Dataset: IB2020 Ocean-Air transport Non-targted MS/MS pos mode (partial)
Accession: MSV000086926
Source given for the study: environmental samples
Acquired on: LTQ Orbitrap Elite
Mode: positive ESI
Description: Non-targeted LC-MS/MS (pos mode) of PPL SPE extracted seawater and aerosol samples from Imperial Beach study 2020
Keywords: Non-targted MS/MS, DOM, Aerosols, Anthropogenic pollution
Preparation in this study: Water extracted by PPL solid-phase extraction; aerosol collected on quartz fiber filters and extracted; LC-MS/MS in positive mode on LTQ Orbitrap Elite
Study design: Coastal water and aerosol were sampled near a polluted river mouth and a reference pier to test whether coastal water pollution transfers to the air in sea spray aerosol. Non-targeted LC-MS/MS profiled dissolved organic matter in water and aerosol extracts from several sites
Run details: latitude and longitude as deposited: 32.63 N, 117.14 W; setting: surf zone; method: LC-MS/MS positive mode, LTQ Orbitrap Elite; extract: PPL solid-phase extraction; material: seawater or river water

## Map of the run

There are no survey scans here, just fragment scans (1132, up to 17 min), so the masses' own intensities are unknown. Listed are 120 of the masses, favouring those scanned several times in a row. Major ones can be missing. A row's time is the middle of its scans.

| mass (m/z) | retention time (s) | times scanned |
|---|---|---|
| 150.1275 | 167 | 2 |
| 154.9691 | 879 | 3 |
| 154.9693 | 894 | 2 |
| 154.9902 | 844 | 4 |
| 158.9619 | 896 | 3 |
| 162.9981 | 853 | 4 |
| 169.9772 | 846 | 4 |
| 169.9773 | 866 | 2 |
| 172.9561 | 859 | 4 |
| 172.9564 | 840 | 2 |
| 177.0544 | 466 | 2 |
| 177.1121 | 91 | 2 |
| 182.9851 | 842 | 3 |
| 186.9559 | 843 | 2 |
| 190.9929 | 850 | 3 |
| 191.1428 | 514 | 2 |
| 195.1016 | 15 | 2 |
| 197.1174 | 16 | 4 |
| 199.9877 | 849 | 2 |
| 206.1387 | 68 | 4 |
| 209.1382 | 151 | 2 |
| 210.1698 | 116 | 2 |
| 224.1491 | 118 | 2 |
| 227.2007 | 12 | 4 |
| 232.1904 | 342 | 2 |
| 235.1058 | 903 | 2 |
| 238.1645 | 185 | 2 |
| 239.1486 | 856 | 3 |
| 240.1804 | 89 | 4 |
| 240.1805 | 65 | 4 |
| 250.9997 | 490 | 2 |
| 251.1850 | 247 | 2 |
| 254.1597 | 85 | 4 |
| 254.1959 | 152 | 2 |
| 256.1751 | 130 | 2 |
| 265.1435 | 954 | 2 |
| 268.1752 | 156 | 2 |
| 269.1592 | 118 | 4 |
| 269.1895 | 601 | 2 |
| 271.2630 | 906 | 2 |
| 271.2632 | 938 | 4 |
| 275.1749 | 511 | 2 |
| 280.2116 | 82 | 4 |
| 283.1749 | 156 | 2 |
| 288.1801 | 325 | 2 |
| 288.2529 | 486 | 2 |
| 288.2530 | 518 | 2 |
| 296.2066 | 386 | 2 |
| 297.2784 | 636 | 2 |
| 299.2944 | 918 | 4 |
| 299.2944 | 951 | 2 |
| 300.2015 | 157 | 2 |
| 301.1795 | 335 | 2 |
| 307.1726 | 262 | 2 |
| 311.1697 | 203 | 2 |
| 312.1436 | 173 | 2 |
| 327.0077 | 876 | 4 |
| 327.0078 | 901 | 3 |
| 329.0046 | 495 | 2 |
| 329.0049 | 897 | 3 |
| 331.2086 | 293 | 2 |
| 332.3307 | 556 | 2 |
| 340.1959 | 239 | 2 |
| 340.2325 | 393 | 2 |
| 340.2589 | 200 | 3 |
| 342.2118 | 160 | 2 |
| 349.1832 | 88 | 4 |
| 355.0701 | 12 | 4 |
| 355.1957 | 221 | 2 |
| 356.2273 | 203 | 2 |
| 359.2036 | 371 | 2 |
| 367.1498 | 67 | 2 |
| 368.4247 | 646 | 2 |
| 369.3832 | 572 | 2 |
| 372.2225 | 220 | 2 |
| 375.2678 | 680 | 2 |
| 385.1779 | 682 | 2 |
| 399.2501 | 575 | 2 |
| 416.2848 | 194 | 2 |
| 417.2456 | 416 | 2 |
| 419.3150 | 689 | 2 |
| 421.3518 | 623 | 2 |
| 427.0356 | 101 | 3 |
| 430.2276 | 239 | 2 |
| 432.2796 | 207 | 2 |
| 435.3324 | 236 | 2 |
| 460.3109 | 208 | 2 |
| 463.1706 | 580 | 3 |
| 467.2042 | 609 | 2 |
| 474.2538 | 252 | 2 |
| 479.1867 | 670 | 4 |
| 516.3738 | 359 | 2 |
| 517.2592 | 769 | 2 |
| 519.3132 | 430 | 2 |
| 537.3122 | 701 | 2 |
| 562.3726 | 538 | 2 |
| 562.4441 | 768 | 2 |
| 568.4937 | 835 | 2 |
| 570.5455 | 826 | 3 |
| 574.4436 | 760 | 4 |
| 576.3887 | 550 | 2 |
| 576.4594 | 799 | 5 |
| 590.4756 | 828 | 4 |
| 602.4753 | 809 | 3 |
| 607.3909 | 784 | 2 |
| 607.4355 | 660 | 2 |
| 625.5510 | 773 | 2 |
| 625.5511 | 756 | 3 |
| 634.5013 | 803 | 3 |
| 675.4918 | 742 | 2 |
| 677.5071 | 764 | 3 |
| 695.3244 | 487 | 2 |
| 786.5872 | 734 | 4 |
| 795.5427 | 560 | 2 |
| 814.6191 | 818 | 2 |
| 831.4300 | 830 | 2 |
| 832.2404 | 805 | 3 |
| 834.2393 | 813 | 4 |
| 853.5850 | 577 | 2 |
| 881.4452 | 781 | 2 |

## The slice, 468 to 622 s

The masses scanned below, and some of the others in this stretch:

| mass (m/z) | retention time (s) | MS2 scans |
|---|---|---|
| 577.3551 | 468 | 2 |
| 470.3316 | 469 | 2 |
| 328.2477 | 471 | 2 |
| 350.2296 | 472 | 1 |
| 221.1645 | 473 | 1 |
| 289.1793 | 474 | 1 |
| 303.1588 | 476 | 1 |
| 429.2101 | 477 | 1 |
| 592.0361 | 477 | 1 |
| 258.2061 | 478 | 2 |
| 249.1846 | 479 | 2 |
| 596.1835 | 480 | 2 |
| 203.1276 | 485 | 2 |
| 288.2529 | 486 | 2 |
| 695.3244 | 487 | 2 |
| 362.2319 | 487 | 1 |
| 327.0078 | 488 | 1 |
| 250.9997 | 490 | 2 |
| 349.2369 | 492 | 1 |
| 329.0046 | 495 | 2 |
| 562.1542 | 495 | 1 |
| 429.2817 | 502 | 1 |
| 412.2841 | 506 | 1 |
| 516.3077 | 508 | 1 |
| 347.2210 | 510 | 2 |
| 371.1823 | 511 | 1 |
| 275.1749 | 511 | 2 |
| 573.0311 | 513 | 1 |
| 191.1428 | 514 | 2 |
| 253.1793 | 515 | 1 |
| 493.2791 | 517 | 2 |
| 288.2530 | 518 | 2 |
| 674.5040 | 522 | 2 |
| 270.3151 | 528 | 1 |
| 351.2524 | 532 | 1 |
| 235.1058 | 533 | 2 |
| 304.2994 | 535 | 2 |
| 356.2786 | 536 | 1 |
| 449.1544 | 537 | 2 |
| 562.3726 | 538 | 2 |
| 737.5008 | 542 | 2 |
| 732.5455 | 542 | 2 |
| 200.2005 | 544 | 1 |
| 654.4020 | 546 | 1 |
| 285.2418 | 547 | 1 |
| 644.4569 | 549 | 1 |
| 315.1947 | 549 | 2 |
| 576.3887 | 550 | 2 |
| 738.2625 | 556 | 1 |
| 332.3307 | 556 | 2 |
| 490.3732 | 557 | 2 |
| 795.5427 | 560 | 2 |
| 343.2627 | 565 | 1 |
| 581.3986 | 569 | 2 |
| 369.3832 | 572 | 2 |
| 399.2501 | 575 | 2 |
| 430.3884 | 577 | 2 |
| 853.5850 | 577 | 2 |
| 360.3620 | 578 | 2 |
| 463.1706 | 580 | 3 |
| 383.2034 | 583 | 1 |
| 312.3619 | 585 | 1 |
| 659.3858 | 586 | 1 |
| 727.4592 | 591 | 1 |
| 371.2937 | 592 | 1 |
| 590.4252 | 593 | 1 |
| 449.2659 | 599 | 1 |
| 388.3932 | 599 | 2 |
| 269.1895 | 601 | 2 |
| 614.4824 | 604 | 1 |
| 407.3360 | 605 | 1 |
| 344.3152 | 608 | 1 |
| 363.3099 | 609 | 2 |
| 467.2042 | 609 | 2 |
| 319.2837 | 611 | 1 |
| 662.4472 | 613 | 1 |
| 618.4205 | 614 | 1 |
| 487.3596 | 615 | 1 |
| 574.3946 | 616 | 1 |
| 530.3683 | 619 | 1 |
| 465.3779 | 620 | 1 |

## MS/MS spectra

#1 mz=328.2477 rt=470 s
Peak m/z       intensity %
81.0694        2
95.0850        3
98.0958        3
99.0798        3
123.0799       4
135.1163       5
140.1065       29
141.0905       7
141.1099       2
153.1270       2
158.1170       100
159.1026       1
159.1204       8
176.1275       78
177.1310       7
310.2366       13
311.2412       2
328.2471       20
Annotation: [M+H]+ of C18H33NO4; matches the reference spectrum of C1(O)CC(=O)OC(C)CCCCCCCC(=O)NC1CC(C)C. A positional isomer or stereoisomer could give the same spectrum.
Peak assignments: 123.0799 C8H11O+; 135.1163 C10H15+; 140.1065 C8H14NO+; 158.1170 C8H16NO2+; 176.1275 C8H18NO3+; 310.2366 C18H32NO3+; 328.2471 precursor

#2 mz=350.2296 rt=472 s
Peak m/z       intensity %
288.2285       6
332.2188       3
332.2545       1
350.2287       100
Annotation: Appears at about the same time as scan 1, and together they fit one molecule, C18H33NO4, as [M+H]+ there and [M+Na]+ here. So this ion is probably C18H33NNaO4+.
Peak assignments: 288.2285 C17H31NNaO+; 332.2188 C18H31NNaO3+; 350.2287 precursor

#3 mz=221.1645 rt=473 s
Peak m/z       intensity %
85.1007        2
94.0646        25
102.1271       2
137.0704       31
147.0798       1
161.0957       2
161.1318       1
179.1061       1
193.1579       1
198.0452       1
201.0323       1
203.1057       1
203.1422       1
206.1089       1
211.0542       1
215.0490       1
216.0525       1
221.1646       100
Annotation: Likely formula C13H20N2O ([M+H]+, ion C13H21N2O+). (p = 0.95).
Peak assignments: 85.1007 C6H13+; 94.0646 C6H8N+; 102.1271 C6H16N+; 137.0704 C7H9N2O+; 161.0957 C11H13O+; 221.1646 precursor

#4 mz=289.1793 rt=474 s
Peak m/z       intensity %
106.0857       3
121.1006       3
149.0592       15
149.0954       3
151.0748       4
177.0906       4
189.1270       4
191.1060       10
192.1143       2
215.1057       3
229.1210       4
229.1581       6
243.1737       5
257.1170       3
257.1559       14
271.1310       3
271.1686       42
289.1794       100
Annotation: Likely formula C18H24O3 ([M+H]+, ion C18H25O3+). (p = 0.86).
Peak assignments: 121.1006 C9H13+; 149.0592 C9H9O2+; 149.0954 C10H13O+; 151.0748 C9H11O2+; 177.0906 C11H13O2+; 189.1270 C13H17O+; 191.1060 C12H15O2+; 215.1057 C14H15O2+; 229.1210 C15H17O2+; 229.1581 C16H21O+; 243.1737 C17H23O+; 271.1686 C18H23O2+; 289.1794 precursor

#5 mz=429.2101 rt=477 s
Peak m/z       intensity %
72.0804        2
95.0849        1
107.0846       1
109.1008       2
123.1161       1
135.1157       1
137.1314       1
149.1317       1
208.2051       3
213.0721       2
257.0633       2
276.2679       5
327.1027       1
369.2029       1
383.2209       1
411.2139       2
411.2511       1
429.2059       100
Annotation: Small ions: 149.1317 C11H17+, 137.1314 C10H17+, 123.1161 C9H15+, 109.1008 C8H13+, 107.0846 C8H11+, 95.0849 C7H11+, 72.0804 C4H10N+. Formula: undetermined. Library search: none.

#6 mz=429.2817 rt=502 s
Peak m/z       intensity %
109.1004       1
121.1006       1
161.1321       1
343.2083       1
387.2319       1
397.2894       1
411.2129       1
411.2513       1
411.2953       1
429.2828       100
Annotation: Best ion formula, uncertain: C21H42NaO7+. This ion alone may not settle the call.

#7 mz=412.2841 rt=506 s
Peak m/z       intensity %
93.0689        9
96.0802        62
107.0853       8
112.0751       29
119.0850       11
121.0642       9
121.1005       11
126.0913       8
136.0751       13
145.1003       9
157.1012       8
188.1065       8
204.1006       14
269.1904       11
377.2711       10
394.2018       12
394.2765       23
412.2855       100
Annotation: Small ions: 145.1003 C11H13+, 136.0751 C8H10NO+, 121.1005 C9H13+, 121.0642 C8H9O+, 119.0850 C9H11+, 112.0751 C6H10NO+, 107.0853 C8H11+, 96.0802 C6H10N+. Formula: undetermined. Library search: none.

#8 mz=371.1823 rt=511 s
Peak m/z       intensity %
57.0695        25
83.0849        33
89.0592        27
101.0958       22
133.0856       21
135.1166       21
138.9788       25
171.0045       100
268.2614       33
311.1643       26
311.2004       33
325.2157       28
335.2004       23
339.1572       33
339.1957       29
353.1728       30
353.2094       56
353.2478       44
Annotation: Best ion formula, uncertain: C20H28NaO5+.

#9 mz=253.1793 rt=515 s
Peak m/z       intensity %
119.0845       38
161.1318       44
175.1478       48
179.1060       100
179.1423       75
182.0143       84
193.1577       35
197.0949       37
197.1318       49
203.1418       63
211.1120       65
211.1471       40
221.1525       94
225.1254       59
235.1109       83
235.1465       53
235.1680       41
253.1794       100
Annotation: Ion formula C15H25O3+; adduct and structure open.

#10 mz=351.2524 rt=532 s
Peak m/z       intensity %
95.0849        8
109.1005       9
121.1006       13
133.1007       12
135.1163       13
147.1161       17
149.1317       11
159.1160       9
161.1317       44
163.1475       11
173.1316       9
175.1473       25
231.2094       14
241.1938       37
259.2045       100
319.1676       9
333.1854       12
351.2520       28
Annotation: Probably MG 18:4, C21H34O4, as [M+H]+. (p = 0.72).
Peak assignments: 95.0849 C7H11+; 109.1005 C8H13+; 121.1006 C9H13+; 133.1007 C10H13+; 135.1163 C10H15+; 147.1161 C11H15+; 149.1317 C11H17+; 159.1160 C12H15+; 161.1317 C12H17+; 163.1475 C12H19+; 173.1316 C13H17+; 175.1473 C13H19+; 231.2094 C17H27+; 241.1938 C18H25+; 259.2045 C18H27O+; 351.2520 precursor

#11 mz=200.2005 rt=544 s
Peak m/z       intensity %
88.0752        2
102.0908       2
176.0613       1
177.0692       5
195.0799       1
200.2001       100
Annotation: Likely formula C12H25NO ([M+H]+, ion C12H26NO+).

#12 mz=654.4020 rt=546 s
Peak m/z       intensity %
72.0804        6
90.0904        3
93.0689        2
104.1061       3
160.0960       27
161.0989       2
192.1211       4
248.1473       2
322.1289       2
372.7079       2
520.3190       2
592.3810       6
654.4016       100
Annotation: Small ions: 160.0960 C7H14NO3+, 104.1061 C5H14NO+, 72.0804 C4H10N+. Formula: undetermined. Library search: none.

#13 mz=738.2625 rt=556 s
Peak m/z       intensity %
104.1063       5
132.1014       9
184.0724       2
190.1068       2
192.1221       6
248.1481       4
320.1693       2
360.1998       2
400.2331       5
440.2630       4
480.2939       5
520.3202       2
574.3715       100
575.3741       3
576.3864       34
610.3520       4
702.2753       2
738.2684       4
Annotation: Small ions: 132.1014 C6H14NO2+, 104.1063 C5H14NO+. Formula: undetermined. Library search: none.

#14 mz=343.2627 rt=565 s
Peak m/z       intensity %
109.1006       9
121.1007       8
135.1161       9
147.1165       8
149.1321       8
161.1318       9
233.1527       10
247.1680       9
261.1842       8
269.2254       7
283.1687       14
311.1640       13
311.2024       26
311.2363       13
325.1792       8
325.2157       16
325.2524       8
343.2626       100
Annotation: Ion formula C23H35O2+; adduct and structure open. (p = 0.94).
Peak assignments: 109.1006 C8H13+; 121.1007 C9H13+; 135.1161 C10H15+; 147.1165 C11H15+; 149.1321 C11H17+; 161.1318 C12H17+; 233.1527 C15H21O2+; 247.1680 C16H23O2+; 261.1842 C17H25O2+; 269.2254 C20H29+; 311.2363 C22H31O+; 343.2626 precursor

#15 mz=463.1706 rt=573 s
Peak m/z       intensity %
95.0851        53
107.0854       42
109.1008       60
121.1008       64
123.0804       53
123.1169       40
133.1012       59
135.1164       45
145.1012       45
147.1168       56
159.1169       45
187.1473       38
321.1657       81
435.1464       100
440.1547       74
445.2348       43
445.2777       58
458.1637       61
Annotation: Small ions: 135.1164 C10H15+, 121.1008 C9H13+, 109.1008 C8H13+, 107.0854 C8H11+, 95.0851 C7H11+. Formula: undetermined. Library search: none.

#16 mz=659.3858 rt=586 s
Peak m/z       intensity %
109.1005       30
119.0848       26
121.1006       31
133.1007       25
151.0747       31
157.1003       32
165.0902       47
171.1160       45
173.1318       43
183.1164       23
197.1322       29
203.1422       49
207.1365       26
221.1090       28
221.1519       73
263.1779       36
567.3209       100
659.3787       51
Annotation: Small ions: 173.1318 C13H17+, 171.1160 C13H15+, 165.0902 C10H13O2+, 157.1003 C12H13+, 151.0747 C9H11O2+, 133.1007 C10H13+, 121.1006 C9H13+, 119.0848 C9H11+, 109.1005 C8H13+. Formula: undetermined. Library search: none.

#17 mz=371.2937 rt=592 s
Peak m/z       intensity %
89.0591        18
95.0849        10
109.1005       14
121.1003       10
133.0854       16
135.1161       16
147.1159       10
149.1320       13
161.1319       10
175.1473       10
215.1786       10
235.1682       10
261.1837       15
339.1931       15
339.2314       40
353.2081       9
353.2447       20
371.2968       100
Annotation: Ion formula C25H39O2+; adduct and structure open. A better scan would help confirm this. (p = 0.98).
Peak assignments: 95.0849 C7H11+; 109.1005 C8H13+; 121.1003 C9H13+; 135.1161 C10H15+; 147.1159 C11H15+; 149.1320 C11H17+; 161.1319 C12H17+; 175.1473 C13H19+; 215.1786 C16H23+; 235.1682 C15H23O2+; 261.1837 C17H25O2+; 371.2968 precursor

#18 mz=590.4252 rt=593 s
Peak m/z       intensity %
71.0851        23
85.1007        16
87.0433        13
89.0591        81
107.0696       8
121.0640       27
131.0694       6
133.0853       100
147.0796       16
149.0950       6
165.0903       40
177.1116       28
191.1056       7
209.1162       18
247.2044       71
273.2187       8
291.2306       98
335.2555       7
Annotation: [M+NH4]+ of C31H56O9; a weak lead is CCCCCCCCCc1ccc(OCCOCCOCCOCCOCCOCCOCCOCCO)cc1 or something close to it. (p = 0.52).
Chance of each structure for C31H56O9 [M+NH4]+: CCCCCCCCCc1ccc(OCCOCCOCCOCCOCCOCCOCCOCCO)cc1: 0.30; CCCCCCC(C)(C)c1ccc(OCCOCCOCCOCCOCCOCCOCCOCCO)cc1: 0.20; something else: 0.50
Peak assignments: 71.0851 C5H11+; 85.1007 C6H13+; 87.0433 C4H7O2+; 107.0696 C4H11O3+; 121.0640 C8H9O+; 131.0694 C6H11O3+; 147.0796 C10H11O+; 149.0950 C10H13O+; 165.0903 C10H13O2+; 191.1056 C12H15O2+; 209.1162 C12H17O3+; 247.2044 C17H27O+; 291.2306 C19H31O2+

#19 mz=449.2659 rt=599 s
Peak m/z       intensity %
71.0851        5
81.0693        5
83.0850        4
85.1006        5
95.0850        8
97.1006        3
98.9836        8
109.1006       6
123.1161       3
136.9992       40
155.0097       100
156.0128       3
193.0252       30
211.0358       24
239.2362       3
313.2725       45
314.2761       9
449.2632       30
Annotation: Small ions: 109.1006 C8H13+, 95.0850 C7H11+, 85.1006 C6H13+, 71.0851 C5H11+. Formula candidates: C22H42O7P+ 0.40. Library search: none.

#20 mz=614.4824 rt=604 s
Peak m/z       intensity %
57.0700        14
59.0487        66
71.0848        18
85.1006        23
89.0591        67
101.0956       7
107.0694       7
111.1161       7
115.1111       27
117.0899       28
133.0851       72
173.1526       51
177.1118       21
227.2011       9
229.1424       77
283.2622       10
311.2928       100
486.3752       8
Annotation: Likely formula C31H64O10 ([M+NH4]+, ion C31H68NO10+). (p = 0.98).
Chance of each structure for C31H64O10 [M+NH4]+: CCCCCCCCCCOCC(C)OCC(C)OCC(C)OCCOCCOCCOCCOCCOCCO: 0.06; CCCCCCCCCCCCCOCCOCCOCCOCCOCCOCCOCCOCCOCCO: 0.05; something else: 0.89
Peak assignments: 57.0700 C4H9+; 59.0487 C3H7O+; 71.0848 C5H11+; 85.1006 C6H13+; 89.0591 C4H9O2+; 101.0956 C6H13O+; 107.0694 C4H11O3+; 111.1161 C8H15+; 115.1111 C7H15O+; 117.0899 C6H13O2+; 133.0851 C6H13O3+; 173.1526 C10H21O2+; 177.1118 C8H17O4+; 229.1424 C12H21O4+; 283.2622 C18H35O2+; 311.2928 C20H39O2+

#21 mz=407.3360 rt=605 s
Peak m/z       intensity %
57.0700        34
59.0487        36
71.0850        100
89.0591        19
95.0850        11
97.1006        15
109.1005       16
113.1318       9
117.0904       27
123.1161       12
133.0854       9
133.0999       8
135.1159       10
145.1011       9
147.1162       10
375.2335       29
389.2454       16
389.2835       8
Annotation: Likely formula C22H46O6 ([M+H]+, ion C22H47O6+). A better scan would help confirm this. (p = 0.73).
Chance of each structure for C22H46O6 [M+H]+: Laureth-5, CCCCCCCCCCCCOCCOCCOCCOCCOCCO: 0.14; CCCCCCC(C)CCCCOCCOCCOCCOCCOCCO: 0.10; CCCCCC(C)CCCCCOCCOCCOCCOCCOCCO: 0.04; CCCCCCCCCCCCC(O)COCCOCCOCCOCCO: 0.04; CCCCCCCC(C)CCCOCCOCCOCCOCCOCCO: 0.03; something else: 0.65
Peak assignments: 57.0700 C4H9+; 59.0487 C3H7O+; 71.0850 C5H11+; 95.0850 C7H11+; 97.1006 C7H13+; 109.1005 C8H13+; 113.1318 C8H17+; 117.0904 C6H13O2+; 123.1161 C9H15+; 133.0999 C10H13+; 135.1159 C10H15+; 145.1011 C11H13+; 147.1162 C11H15+

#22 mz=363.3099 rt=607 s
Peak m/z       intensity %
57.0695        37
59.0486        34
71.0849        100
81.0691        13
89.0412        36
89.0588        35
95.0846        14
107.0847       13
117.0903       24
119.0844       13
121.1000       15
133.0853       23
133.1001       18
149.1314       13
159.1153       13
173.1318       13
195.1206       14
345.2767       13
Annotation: Likely formula C20H42O5 ([M+H]+, ion C20H43O5+). (p = 0.73).
Chance of each structure for C20H42O5 [M+H]+: 3,6,9,12-Tetraoxatetracosan-1-ol, CCCCCCCCCCCCOCCOCCOCCOCCO: 0.14; something else: 0.86
Peak assignments: 57.0695 C4H9+; 59.0486 C3H7O+; 71.0849 C5H11+; 81.0691 C6H9+; 95.0846 C7H11+; 107.0847 C8H11+; 117.0903 C6H13O2+; 119.0844 C9H11+; 121.1000 C9H13+; 133.1001 C10H13+; 149.1314 C11H17+; 159.1153 C12H15+; 173.1318 C13H17+

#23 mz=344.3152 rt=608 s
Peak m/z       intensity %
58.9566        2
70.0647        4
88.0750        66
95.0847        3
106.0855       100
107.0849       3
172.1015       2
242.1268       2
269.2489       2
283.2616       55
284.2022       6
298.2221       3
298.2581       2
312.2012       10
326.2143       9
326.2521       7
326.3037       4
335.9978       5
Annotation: [M+H]+ of C20H41NO3; probably N,N-bis(2-hydroxyethyl)hexadecanamide, CCCCCCCCCCCCCCCC(=O)N(CCO)CCO or a near isomer. (p = 0.76).
Peak assignments: 88.0750 C4H10NO+; 106.0855 C4H12NO2+; 283.2616 C18H35O2+; 326.3037 C20H40NO2+

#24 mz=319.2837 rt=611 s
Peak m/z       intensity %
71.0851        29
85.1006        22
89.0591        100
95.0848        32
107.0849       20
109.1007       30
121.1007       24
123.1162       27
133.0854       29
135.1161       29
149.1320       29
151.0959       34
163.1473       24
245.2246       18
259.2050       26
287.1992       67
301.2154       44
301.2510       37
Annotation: Best ion formula, uncertain: C18H39O4+. A better scan would help confirm this. (p = 0.81).
Peak assignments: 71.0851 C5H11+; 85.1006 C6H13+; 95.0848 C7H11+; 107.0849 C8H11+; 109.1007 C8H13+; 121.1007 C9H13+; 123.1162 C9H15+; 135.1161 C10H15+; 149.1320 C11H17+; 151.0959 C6H15O4+; 163.1473 C12H19+

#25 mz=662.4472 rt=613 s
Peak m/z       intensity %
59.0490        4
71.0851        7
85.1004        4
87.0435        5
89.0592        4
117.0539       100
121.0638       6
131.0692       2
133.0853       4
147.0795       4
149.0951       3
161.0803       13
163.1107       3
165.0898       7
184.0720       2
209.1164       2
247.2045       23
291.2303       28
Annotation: [M+NH4]+ of C34H60O11; a weak lead is CCCCCCCCCc1ccc(OCCOCCOCCOCCOCCOCCOCCOCCOCC(=O)OC)cc1 or something close to it. (p = 0.53).
Chance of each structure for C34H60O11 [M+NH4]+: CCCCCCCCCc1ccc(OCCOCCOCCOCCOCCOCCOCCOCCOCC(=O)OC)cc1: 0.40; CCCCCCCCCc1ccc(OCCOCCOCCOCCOCCOCCOCCOCCOCCC(=O)O)cc1: 0.05; CCC(C)(C)CC(C)(C)c1ccc(OCCOCCOCCOCCOCCOCCOCCOCCOCC(=O)OC)cc1 (in silico): 0.03; something else: 0.52
Peak assignments: 59.0490 C3H7O+; 71.0851 C5H11+; 87.0435 C4H7O2+; 117.0539 C5H9O3+; 121.0638 C8H9O+; 133.0853 C6H13O3+; 147.0795 C10H11O+; 161.0803 C7H13O4+; 165.0898 C10H13O2+; 247.2045 C17H27O+; 291.2303 C19H31O2+

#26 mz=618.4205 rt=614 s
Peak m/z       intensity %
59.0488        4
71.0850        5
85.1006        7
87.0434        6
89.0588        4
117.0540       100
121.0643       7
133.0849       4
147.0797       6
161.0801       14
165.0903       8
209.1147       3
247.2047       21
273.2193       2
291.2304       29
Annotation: [M+NH4]+ of C32H56O10; a weak lead is CCCCCCCCCc1ccc(OCCOCCOCCOCCOCCOCCOCCOCC(=O)OC)cc1 or something close to it. (p = 0.53).
Chance of each structure for C32H56O10 [M+NH4]+: CCCCCCCCCc1ccc(OCCOCCOCCOCCOCCOCCOCCOCC(=O)OC)cc1: 0.35; CCCCCCCCCc1ccc(OCCOCCOCCOCCOCCOCCOCCOCCC(=O)O)cc1: 0.07; something else: 0.58
Peak assignments: 59.0488 C3H7O+; 71.0850 C5H11+; 85.1006 C6H13+; 87.0434 C4H7O2+; 117.0540 C5H9O3+; 121.0643 C8H9O+; 133.0849 C6H13O3+; 147.0797 C10H11O+; 161.0801 C7H13O4+; 165.0903 C10H13O2+; 247.2047 C17H27O+; 291.2304 C19H31O2+

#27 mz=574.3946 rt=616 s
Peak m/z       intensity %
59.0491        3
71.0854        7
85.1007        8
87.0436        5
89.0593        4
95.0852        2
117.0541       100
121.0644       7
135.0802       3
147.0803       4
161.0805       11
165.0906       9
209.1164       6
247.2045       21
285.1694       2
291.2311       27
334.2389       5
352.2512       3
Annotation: [M+NH4]+ of C30H52O9; a weak lead is CCCCCCCCCc1ccc(OCCOCCOCCOCCOCCOCCOCC(=O)OC)cc1 or something close to it. (p = 0.53). Likely class: Phenol ethers.
Chance of each structure for C30H52O9 [M+NH4]+: CCCCCCCCCc1ccc(OCCOCCOCCOCCOCCOCCOCC(=O)OC)cc1: 0.41; CCCCCCCCCc1ccc(OCCOCCOCCOCCOCCOCCOCCC(=O)O)cc1: 0.19; something else: 0.40
Peak assignments: 71.0854 C5H11+; 85.1007 C6H13+; 87.0436 C4H7O2+; 89.0593 C4H9O2+; 117.0541 C5H9O3+; 121.0644 C8H9O+; 147.0803 C10H11O+; 161.0805 C7H13O4+; 165.0906 C10H13O2+; 209.1164 C12H17O3+; 247.2045 C17H27O+; 291.2311 C19H31O2+

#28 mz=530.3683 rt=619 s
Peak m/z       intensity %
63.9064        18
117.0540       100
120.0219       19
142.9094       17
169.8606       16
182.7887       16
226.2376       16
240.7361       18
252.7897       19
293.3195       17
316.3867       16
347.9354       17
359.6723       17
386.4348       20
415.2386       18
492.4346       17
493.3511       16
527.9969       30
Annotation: Ion formula C28H52NO8+; adduct and structure open. A better scan would help confirm this.

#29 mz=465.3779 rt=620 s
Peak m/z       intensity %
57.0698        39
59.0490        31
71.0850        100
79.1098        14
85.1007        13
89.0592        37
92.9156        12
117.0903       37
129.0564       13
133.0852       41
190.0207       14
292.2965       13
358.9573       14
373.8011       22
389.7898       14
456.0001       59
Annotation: [M+H]+ of C25H52O7; a weak lead is CCCCCCCCCCCCCOCCOCCOCCOCCOCCOCCO or something close to it. (p = 0.50).
Chance of each structure for C25H52O7 [M+H]+: CCCCCCCCCCCCCOCCOCCOCCOCCOCCOCCO: 0.36; CCCCCCCCCCCCCCOCC(O)COCCOCCOCCOCCO: 0.04; something else: 0.60
Peak assignments: 57.0698 C4H9+; 59.0490 C3H7O+; 71.0850 C5H11+; 85.1007 C6H13+; 117.0903 C6H13O2+

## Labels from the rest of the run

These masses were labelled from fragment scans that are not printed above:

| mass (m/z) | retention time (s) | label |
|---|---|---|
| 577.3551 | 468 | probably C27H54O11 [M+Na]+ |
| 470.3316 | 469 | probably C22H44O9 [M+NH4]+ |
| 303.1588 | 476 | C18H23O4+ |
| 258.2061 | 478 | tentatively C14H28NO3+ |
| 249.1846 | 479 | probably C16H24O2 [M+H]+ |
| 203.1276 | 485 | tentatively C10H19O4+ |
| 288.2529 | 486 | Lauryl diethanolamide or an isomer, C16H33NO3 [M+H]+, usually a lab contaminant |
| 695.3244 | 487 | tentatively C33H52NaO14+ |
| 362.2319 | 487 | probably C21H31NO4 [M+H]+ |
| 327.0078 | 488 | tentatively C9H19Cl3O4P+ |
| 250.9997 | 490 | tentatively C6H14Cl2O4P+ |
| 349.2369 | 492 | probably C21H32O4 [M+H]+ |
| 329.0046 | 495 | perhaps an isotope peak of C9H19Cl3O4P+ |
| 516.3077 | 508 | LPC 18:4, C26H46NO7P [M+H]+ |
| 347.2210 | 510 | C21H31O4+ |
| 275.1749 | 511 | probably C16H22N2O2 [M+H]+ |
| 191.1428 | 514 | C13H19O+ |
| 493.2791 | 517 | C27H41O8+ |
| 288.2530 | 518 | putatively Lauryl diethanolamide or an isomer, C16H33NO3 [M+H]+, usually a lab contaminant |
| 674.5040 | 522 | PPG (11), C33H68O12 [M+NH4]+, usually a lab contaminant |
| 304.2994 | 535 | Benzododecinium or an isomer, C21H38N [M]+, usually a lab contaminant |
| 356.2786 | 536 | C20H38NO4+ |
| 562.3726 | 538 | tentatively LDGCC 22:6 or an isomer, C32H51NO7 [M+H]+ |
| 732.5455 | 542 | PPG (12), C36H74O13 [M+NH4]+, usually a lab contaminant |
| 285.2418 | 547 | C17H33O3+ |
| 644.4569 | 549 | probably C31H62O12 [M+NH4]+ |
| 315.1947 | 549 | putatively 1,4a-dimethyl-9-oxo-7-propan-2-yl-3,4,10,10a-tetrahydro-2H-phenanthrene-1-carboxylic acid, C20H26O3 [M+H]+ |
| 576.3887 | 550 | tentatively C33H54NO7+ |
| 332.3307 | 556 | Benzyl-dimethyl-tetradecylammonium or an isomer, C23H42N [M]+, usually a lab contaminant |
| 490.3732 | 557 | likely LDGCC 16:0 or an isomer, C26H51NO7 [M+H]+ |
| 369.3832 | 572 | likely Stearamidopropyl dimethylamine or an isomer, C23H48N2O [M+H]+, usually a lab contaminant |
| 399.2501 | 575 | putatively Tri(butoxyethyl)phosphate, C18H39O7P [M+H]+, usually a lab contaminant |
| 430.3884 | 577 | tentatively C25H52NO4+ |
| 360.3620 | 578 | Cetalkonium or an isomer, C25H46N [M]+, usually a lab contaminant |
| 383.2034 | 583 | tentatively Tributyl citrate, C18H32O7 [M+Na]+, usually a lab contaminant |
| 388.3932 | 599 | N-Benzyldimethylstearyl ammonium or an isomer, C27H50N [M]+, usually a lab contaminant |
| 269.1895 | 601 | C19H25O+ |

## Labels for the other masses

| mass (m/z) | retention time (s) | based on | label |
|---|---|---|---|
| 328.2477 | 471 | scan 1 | putatively CC(C)CC1NC(=O)CCCCCCCC(C)OC(=O)CC1O, C18H33NO4 [M+H]+ |
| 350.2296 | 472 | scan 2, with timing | probably [M+Na]+ of the molecule that gives 328.2477 (putatively CC(C)CC1NC(=O)CCCCCCCC(C)OC(=O)CC1O) |
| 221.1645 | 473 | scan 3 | probably C13H20N2O [M+H]+ |
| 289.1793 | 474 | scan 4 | probably C18H24O3 [M+H]+ |
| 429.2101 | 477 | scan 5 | unknown |
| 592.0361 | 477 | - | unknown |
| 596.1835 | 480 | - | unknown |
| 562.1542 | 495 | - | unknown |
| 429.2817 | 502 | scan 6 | tentatively C21H42NaO7+ |
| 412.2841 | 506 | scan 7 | unknown |
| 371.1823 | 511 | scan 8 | tentatively C20H28NaO5+ |
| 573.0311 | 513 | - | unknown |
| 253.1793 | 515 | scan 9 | probably C15H25O3+ |
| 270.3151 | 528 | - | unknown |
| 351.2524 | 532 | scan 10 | likely MG 18:4, C21H34O4 [M+H]+ |
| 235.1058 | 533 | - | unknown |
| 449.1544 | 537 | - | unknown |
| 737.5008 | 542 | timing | probably [M+Na]+ of the molecule that gives 732.5455 (PPG (12)), usually a lab contaminant |
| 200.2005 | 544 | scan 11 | probably C12H25NO [M+H]+ |
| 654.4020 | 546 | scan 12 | unknown |
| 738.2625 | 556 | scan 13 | unknown |
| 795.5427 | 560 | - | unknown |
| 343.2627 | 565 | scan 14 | C23H35O2+ |
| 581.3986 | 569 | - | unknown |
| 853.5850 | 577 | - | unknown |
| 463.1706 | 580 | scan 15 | unknown |
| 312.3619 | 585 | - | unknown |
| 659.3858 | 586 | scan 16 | unknown |
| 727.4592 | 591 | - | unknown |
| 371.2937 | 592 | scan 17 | probably C25H39O2+ |
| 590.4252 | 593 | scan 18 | tentatively CCCCCCCCCc1ccc(OCCOCCOCCOCCOCCOCCOCCOCCO)cc1 or an isomer, C31H56O9 [M+NH4]+, usually a lab contaminant |
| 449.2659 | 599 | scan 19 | unknown |
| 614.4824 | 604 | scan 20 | probably C31H64O10 [M+NH4]+ |
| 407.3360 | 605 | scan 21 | probably C22H46O6 [M+H]+ |
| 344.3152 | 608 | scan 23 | likely N,N-bis(2-hydroxyethyl)hexadecanamide or an isomer, C20H41NO3 [M+H]+, usually a lab contaminant |
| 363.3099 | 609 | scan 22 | probably C20H42O5 [M+H]+ |
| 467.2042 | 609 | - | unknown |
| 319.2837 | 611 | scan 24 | tentatively C18H39O4+ |
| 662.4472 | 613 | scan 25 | tentatively CCCCCCCCCc1ccc(OCCOCCOCCOCCOCCOCCOCCOCCOCC(=O)OC)cc1 or an isomer, C34H60O11 [M+NH4]+, usually a lab contaminant |
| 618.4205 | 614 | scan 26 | tentatively CCCCCCCCCc1ccc(OCCOCCOCCOCCOCCOCCOCCOCC(=O)OC)cc1 or an isomer, C32H56O10 [M+NH4]+, usually a lab contaminant |
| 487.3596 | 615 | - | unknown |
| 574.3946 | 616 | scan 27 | tentatively CCCCCCCCCc1ccc(OCCOCCOCCOCCOCCOCCOCC(=O)OC)cc1 or an isomer, C30H52O9 [M+NH4]+, usually a lab contaminant |
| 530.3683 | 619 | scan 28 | probably C28H52NO8+ |
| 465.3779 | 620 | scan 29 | tentatively CCCCCCCCCCCCCOCCOCCOCCOCCOCCOCCO or an isomer, C25H52O7 [M+H]+, usually a lab contaminant |

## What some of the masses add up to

- At 471 s, 2 masses probably come from one molecule, putatively CC(C)CC1NC(=O)CCCCCCCC(C)OC(=O)CC1O (C18H33NO4): 328.2477 [M+H]+ and 350.2296 [M+Na]+.
- At 542 s, 2 masses probably come from one molecule, PPG (12) (C36H74O13), usually a lab contaminant: 732.5455 [M+NH4]+ and 737.5008 [M+Na]+.